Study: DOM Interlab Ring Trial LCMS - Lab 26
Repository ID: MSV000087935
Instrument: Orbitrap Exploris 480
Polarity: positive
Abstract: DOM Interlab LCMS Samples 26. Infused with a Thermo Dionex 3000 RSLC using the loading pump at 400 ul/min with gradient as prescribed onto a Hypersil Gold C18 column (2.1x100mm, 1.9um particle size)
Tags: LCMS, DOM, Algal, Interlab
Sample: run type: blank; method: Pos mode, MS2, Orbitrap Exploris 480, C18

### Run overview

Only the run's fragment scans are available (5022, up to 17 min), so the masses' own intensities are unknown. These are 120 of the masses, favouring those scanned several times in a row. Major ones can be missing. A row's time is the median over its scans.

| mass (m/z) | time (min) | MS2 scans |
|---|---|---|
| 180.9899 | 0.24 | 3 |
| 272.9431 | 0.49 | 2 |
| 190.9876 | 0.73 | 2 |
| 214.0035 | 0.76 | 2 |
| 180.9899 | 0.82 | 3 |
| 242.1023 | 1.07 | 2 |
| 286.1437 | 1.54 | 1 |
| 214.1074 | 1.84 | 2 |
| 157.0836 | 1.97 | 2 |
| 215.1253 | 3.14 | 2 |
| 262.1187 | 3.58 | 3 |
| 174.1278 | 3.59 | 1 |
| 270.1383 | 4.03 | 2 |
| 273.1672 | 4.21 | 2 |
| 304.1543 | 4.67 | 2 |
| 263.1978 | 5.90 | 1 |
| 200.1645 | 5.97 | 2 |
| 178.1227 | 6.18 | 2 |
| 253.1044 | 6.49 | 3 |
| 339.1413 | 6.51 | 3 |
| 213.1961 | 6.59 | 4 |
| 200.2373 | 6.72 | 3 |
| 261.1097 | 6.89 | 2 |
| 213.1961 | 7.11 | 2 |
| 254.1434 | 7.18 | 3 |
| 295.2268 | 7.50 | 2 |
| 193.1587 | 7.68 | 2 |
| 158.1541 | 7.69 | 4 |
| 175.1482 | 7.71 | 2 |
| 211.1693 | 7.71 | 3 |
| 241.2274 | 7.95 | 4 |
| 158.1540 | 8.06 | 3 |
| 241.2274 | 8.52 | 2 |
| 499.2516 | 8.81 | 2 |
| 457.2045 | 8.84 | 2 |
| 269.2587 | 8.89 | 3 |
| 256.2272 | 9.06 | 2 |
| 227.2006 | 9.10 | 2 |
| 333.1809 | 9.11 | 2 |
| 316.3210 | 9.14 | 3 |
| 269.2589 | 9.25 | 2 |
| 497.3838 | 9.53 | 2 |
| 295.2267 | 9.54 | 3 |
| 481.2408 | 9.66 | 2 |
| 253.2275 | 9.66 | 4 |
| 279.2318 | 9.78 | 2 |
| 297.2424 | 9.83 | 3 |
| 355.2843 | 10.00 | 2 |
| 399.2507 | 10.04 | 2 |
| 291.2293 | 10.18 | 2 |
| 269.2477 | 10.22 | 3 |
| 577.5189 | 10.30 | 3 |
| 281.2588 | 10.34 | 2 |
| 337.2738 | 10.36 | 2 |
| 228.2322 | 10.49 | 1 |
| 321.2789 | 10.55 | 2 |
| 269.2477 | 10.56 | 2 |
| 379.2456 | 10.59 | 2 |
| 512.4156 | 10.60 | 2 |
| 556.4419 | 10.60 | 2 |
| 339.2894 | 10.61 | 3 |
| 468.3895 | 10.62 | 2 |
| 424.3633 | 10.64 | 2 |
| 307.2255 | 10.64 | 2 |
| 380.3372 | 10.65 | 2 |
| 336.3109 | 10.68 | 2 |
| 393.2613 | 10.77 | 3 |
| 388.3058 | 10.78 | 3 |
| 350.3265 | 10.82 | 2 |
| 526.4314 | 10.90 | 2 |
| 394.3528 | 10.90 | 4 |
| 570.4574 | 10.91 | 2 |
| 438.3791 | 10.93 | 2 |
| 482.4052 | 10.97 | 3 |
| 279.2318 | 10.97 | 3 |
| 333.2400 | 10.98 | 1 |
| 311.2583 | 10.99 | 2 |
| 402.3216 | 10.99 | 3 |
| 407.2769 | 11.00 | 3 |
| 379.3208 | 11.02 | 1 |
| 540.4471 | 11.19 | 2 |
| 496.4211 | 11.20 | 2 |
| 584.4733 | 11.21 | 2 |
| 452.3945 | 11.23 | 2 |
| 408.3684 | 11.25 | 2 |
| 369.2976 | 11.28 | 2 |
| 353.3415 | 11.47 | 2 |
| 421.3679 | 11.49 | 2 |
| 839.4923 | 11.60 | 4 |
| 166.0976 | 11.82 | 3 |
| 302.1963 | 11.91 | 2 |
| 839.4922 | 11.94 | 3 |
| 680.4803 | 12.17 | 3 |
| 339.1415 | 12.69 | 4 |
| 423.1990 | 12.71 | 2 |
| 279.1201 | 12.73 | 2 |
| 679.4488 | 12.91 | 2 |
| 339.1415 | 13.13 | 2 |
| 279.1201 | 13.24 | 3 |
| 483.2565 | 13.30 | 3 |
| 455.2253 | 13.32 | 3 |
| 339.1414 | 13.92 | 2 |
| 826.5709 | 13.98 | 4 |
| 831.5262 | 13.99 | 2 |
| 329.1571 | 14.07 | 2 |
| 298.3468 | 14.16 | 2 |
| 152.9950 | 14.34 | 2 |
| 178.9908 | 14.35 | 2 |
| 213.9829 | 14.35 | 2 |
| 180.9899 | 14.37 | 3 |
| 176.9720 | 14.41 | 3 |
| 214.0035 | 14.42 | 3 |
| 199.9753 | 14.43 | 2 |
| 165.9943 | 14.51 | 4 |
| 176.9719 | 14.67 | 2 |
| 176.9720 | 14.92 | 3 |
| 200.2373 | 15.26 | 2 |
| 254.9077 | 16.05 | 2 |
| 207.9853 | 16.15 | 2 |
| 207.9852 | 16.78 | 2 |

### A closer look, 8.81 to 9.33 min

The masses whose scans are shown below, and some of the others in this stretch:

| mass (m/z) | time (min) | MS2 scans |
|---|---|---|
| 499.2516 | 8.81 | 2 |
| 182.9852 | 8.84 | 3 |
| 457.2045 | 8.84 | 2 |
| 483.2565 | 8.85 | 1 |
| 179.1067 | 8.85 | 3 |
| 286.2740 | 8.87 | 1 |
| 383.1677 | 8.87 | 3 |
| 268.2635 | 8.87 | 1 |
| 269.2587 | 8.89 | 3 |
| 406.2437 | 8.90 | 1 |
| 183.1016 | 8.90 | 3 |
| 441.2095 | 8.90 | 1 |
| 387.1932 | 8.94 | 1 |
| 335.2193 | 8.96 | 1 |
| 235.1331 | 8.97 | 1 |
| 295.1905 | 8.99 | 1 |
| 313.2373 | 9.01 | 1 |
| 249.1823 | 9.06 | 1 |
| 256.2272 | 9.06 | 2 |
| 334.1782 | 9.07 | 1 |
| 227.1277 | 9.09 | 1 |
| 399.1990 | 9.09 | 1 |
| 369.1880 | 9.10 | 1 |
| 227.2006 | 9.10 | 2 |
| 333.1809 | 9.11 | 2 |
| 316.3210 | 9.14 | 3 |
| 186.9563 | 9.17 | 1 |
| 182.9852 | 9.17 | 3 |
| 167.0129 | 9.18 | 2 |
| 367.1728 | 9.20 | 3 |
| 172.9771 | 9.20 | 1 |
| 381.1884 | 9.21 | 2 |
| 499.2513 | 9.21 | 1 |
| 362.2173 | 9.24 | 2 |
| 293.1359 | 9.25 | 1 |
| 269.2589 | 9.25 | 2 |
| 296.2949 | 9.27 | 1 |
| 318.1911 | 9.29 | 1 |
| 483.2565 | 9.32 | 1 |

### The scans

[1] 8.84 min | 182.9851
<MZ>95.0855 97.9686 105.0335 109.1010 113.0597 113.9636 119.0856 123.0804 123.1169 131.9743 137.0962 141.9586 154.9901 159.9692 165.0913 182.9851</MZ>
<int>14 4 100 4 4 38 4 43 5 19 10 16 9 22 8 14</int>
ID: Probably not a sample metabolite as such: iron adduct ion, FeC5H7N2O2+.

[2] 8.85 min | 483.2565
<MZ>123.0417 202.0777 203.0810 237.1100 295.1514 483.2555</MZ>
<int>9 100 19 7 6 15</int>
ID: No formula scored well. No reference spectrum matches.

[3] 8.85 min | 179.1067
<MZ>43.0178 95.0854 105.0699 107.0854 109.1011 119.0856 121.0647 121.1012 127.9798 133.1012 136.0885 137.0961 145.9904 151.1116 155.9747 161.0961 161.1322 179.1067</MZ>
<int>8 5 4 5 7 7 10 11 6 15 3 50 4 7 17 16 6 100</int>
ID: C11H15O2+; most likely C11H14O2 as [M+H]+. No structure assigned. Class: Organooxygen compounds.
Candidates for C11H14O2 [M+H]+, with the chance of each:
  16% 3-acetyl-2,4,4-trimethylcyclohexa-2,5-dien-1-one, CC(=O)C1=C(C)C(=O)C=CC1(C)C
  10% 2,6-dimethyl-6-(2-oxopropyl)cyclohexa-2,4-dien-1-one, CC(=O)CC1(C)C=CC=C(C)C1=O
  7% 5-acetyl-4,6,6-trimethylcyclohexa-2,4-dien-1-one, CC(=O)C1=C(C)C=CC(=O)C1(C)C
  67% other
Peak formulas, by exact mass:
  179.1067 C11H15O2+ precursor
  161.0961 C11H13O+
  151.1116 C10H15O+
  137.0961 C9H13O+
  133.1012 C10H13+
  121.1012 C9H13+
  121.0647 C8H9O+
  119.0856 C9H11+
  109.1011 C8H13+
  107.0854 C8H11+
  105.0699 C8H9+
  95.0854 C7H11+
  43.0178 C2H3O+

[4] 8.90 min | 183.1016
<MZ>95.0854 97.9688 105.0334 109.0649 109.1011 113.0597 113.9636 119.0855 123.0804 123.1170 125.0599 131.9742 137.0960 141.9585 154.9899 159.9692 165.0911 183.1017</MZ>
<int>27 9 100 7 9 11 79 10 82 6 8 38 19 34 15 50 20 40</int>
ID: C10H15O3+; most likely C10H14O3 as [M+H]+. No structure assigned. A better scan would help confirm this.
Peak formulas, by exact mass:
  183.1017 C10H15O3+ precursor
  165.0911 C10H13O2+
  137.0960 C9H13O+
  125.0599 C7H9O2+
  119.0855 C9H11+
  113.0597 C6H9O2+
  109.1011 C8H13+
  109.0649 C7H9O+
  105.0334 C7H5O+
  95.0854 C7H11+

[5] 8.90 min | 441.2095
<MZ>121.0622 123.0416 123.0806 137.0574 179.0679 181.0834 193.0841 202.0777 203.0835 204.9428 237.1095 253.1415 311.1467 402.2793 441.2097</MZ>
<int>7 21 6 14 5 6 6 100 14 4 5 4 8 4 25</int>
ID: Candidate ion formulas, none certain: C20H34NaO9+, score 0.57. The first would be C20H34O9 as [M+Na]+. Under C20H34NaO9+: peaks explained: 311.1467 C14H24NaO6+, 253.1415 C12H22NaO4+, 237.1095 C11H18NaO4+, 193.0841 C9H14NaO3+, 181.0834 C8H14NaO3+, 179.0679 C8H12NaO3+, 137.0574 C6H10NaO2+, 123.0416 C5H8NaO2+, 121.0622 C6H10NaO+. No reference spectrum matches.

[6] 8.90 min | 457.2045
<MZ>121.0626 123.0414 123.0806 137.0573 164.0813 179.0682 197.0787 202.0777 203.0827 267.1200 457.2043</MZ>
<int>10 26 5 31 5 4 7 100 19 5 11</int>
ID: Candidate ion formulas, none certain: C20H34NaO10+, score 0.69. The first would be C20H34O10 as [M+Na]+. Under C20H34NaO10+: peaks explained: 267.1200 C12H20NaO5+, 197.0787 C8H14NaO4+, 179.0682 C8H12NaO3+, 137.0573 C6H10NaO2+, 123.0414 C5H8NaO2+, 121.0626 C6H10NaO+. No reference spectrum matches.

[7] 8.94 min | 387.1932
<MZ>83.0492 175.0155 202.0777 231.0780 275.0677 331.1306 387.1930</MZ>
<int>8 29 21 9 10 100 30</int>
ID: Losses from the precursor: C4H8 to 331.1306. Candidate ion formulas, none certain: C19H32O6P+, score 0.59; C24H28NaO3+, score 0.14. Under C19H32O6P+: fragments: 331.1306 C15H24O6P+, 275.0677 C11H16O6P+, 231.0780 C10H16O4P+, 175.0155 C6H8O4P+, 83.0492 C5H7O+. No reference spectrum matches.

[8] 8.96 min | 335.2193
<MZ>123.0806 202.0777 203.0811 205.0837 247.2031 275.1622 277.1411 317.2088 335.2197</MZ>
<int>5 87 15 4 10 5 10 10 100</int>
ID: Best ion formula, uncertain: C18H32NaO4+. Another ion of the same compound would help confirm this.

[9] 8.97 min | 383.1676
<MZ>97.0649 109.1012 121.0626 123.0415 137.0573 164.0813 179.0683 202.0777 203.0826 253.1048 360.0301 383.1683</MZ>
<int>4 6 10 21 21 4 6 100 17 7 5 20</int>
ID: By mass alone: 109.1012 C8H13+. Candidate ion formulas, none certain: C17H28NaO8+, score 0.35. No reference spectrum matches.

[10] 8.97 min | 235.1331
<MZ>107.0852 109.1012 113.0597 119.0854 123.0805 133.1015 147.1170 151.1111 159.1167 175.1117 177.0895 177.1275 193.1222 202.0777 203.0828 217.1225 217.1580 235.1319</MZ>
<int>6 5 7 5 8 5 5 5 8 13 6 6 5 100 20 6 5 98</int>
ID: C14H19O3+; most likely C14H18O3 as [M+H]+. No structure assigned.

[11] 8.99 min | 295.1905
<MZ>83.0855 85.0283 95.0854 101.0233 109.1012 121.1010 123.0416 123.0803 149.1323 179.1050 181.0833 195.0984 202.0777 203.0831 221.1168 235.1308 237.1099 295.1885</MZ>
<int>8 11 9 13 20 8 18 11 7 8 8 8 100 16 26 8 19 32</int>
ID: Best ion formula, uncertain: C17H27O4+. This spectrum alone may not be enough to confirm it.

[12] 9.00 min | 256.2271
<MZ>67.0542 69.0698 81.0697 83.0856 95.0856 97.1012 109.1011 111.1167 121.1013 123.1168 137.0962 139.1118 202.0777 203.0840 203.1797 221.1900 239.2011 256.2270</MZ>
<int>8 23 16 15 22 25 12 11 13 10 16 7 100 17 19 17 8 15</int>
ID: C15H30NO2+; most likely C15H26O2 as [M+NH4]+. No structure assigned.
Peak formulas, by exact mass:
  256.2270 C15H30NO2+ precursor
  239.2011 C15H27O2+
  221.1900 C15H25O+
  203.1797 C15H23+
  139.1118 C9H15O+
  137.0962 C9H13O+
  123.1168 C9H15+
  121.1013 C9H13+
  111.1167 C8H15+
  109.1011 C8H13+
  97.1012 C7H13+
  95.0856 C7H11+
  83.0856 C6H11+
  81.0697 C6H9+
  69.0698 C5H9+
  67.0542 C5H7+

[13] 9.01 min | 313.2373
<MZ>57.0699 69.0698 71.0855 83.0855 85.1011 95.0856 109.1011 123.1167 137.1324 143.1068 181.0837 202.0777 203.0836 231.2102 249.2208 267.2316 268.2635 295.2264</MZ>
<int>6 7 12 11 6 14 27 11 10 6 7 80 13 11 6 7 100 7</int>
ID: C18H33O4+; most likely C18H32O4 as [M+H]+. No structure assigned.

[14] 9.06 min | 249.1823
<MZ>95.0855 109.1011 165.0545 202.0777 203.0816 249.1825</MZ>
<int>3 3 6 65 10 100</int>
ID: Composition C14H26NaO2+; not identified further. Another ion of the same compound would help confirm this.

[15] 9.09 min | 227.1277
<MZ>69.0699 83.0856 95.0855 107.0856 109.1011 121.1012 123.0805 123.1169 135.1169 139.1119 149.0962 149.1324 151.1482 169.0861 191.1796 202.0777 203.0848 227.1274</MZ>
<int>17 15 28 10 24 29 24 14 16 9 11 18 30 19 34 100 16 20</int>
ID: C12H19O4+; most likely C12H18O4 as [M+H]+. No structure assigned.
Peak formulas, by exact mass:
  227.1274 C12H19O4+ precursor
  169.0861 C9H13O3+
  149.1324 C11H17+
  149.0962 C10H13O+
  139.1119 C9H15O+
  135.1169 C10H15+
  123.1169 C9H15+
  121.1012 C9H13+
  109.1011 C8H13+
  107.0856 C8H11+
  95.0855 C7H11+
  83.0856 C6H11+
  69.0699 C5H9+

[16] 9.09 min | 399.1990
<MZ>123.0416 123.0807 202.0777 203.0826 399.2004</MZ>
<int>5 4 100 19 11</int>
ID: Best ion formula, uncertain: C18H32NaO8+. Another ion of the same compound would help confirm this.

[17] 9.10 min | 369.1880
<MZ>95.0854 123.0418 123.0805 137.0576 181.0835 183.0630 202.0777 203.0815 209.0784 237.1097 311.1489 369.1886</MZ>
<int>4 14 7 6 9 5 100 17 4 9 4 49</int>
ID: Best ion formula, uncertain: C17H30NaO7+.

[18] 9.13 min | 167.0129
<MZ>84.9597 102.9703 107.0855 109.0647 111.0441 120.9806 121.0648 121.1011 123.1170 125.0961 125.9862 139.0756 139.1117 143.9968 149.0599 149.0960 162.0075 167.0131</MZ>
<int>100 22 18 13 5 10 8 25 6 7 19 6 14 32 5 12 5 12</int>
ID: Reads as inorganic or metal-containing ion. A better scan would help confirm this.

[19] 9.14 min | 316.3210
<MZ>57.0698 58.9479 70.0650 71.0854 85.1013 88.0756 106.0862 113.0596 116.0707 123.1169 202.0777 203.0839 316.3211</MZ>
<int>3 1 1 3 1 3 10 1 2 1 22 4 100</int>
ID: Best ion formula, uncertain: C19H42NO2+. A better scan would help confirm this.

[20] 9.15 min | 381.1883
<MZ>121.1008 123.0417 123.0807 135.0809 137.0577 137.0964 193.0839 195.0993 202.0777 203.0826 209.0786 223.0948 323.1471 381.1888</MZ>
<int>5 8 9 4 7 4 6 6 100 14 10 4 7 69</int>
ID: C18H30NaO7+; most likely C18H30O7 as [M+Na]+. No structure assigned.

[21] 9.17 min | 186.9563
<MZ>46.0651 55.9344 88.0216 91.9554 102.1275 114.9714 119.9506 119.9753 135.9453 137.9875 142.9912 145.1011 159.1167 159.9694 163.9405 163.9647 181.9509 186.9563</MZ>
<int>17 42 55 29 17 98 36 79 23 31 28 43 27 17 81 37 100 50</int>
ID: Reads as inorganic or metal-containing ion.

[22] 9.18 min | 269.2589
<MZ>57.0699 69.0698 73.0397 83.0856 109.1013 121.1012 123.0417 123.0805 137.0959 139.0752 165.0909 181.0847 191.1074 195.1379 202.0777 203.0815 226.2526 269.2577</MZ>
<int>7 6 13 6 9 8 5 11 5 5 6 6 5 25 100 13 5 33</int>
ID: Composition C16H33N2O+; not identified further. A better scan would help confirm this. Some main peaks are unassigned, so the spectrum may be mixed.

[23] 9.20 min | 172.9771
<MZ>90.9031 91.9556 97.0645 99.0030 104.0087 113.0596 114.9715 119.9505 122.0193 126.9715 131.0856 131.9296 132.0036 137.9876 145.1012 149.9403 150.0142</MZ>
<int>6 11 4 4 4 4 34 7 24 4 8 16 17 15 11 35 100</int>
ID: Reads as inorganic or metal-containing ion.

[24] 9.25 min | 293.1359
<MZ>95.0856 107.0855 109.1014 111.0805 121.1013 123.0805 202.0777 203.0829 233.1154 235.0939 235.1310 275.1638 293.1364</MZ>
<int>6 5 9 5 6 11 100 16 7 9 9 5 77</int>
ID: Composition C14H22NaO5+; not identified further. Another ion of the same compound would help confirm this.

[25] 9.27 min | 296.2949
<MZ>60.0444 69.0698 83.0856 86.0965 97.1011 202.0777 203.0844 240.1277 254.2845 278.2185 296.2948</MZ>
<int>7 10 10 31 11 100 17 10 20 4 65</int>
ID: C19H38NO+; most likely C19H37NO as [M+H]+. No structure assigned.

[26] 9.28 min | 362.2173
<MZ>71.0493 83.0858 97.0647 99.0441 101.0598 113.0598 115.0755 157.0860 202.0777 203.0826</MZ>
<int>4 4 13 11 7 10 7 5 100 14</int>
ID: Best ion formula, uncertain: C17H32NO7+. Another ion of the same compound would help confirm this. Some main peaks are unassigned, so the spectrum may be mixed.

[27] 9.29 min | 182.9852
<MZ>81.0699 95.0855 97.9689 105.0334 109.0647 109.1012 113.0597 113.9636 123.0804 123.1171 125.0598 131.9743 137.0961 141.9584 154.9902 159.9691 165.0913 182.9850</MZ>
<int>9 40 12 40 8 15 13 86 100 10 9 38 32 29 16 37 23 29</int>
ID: Losses from the precursor: CO to 154.9902. No formula scored well. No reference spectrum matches.

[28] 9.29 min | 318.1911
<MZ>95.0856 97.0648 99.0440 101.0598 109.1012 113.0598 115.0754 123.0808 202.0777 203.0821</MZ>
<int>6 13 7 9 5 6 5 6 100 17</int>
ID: Best ion formula, uncertain: C15H28NO6+. This spectrum alone may not be enough to confirm it. Some main peaks are unassigned, so the spectrum may be mixed.

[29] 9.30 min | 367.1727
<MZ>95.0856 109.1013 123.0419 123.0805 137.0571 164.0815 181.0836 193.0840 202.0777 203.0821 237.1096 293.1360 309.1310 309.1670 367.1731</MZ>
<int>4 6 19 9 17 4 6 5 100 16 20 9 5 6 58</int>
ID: Best ion formula, uncertain: C17H28NaO7+. A better scan would help confirm this.

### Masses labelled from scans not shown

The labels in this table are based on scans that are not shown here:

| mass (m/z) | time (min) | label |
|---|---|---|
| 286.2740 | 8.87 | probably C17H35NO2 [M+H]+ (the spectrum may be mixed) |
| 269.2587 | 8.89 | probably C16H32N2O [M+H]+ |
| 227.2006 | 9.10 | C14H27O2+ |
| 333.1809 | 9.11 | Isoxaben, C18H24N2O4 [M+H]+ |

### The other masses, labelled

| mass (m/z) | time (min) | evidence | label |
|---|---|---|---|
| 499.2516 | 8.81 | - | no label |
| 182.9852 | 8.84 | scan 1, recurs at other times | probably an iron adduct ion (perhaps background, or a peak's tail) |
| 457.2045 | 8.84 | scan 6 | no label |
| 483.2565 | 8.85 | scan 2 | no label |
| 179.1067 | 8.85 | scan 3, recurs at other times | probably C11H14O2 [M+H]+ (perhaps background, or a peak's tail) |
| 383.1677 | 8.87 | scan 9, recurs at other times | no label (perhaps background, or a peak's tail) |
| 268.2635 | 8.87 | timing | probably [M+H-H2O]+ of the molecule that gives 286.2740 (C17H35NO2) |
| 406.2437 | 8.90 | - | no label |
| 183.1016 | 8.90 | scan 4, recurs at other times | probably C10H14O3 [M+H]+ (perhaps background, or a peak's tail) |
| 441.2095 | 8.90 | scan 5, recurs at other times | no label (perhaps background, or a peak's tail) |
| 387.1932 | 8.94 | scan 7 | no label |
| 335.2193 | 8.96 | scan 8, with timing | probably [M+Na]+ of the molecule that gives 313.2373 (C18H32O4) |
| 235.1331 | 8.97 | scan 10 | probably C14H18O3 [M+H]+ |
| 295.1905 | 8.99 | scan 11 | tentatively C17H27O4+ |
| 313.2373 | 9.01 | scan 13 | probably C18H32O4 [M+H]+ |
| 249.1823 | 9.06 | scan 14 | probably C14H26NaO2+ |
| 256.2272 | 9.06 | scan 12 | probably C15H26O2 [M+NH4]+ |
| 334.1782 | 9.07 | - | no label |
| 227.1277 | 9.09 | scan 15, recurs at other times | probably C12H18O4 [M+H]+ (perhaps background, or a peak's tail) |
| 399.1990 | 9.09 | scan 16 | tentatively C18H32NaO8+ |
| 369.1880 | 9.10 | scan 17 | tentatively C17H30NaO7+ |
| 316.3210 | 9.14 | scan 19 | tentatively C19H42NO2+ |
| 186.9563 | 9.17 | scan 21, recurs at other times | probably an inorganic or metal-containing ion (perhaps background, or a peak's tail) |
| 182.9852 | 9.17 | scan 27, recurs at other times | no label (perhaps background, or a peak's tail) |
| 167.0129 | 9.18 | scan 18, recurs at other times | probably an inorganic or metal-containing ion (perhaps background, or a peak's tail) |
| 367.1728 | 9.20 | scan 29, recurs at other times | tentatively C17H28NaO7+ (perhaps background, or a peak's tail) |
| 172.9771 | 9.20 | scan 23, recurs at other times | probably an inorganic or metal-containing ion (perhaps background, or a peak's tail) |
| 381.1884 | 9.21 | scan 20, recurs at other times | probably C18H30O7 [M+Na]+ (perhaps background, or a peak's tail) |
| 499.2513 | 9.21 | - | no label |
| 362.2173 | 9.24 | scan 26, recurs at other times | tentatively C17H32NO7+ (the spectrum may be mixed) (perhaps background, or a peak's tail) |
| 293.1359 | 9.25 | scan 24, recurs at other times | probably C14H22NaO5+ (perhaps background, or a peak's tail) |
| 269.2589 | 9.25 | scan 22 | probably C16H33N2O+ (the spectrum may be mixed) |
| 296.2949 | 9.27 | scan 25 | probably C19H37NO [M+H]+ |
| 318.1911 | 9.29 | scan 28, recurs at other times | tentatively C15H28NO6+ (the spectrum may be mixed) (perhaps background, or a peak's tail) |
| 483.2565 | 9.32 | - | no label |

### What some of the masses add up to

- At 8.87 min, 2 masses probably come from one molecule, C17H35NO2: 286.2740 [M+H]+ and 268.2635 [M+H-H2O]+.
- At 9.01 min, 2 masses probably come from one molecule, C18H32O4: 313.2373 [M+H]+ and 335.2193 [M+Na]+.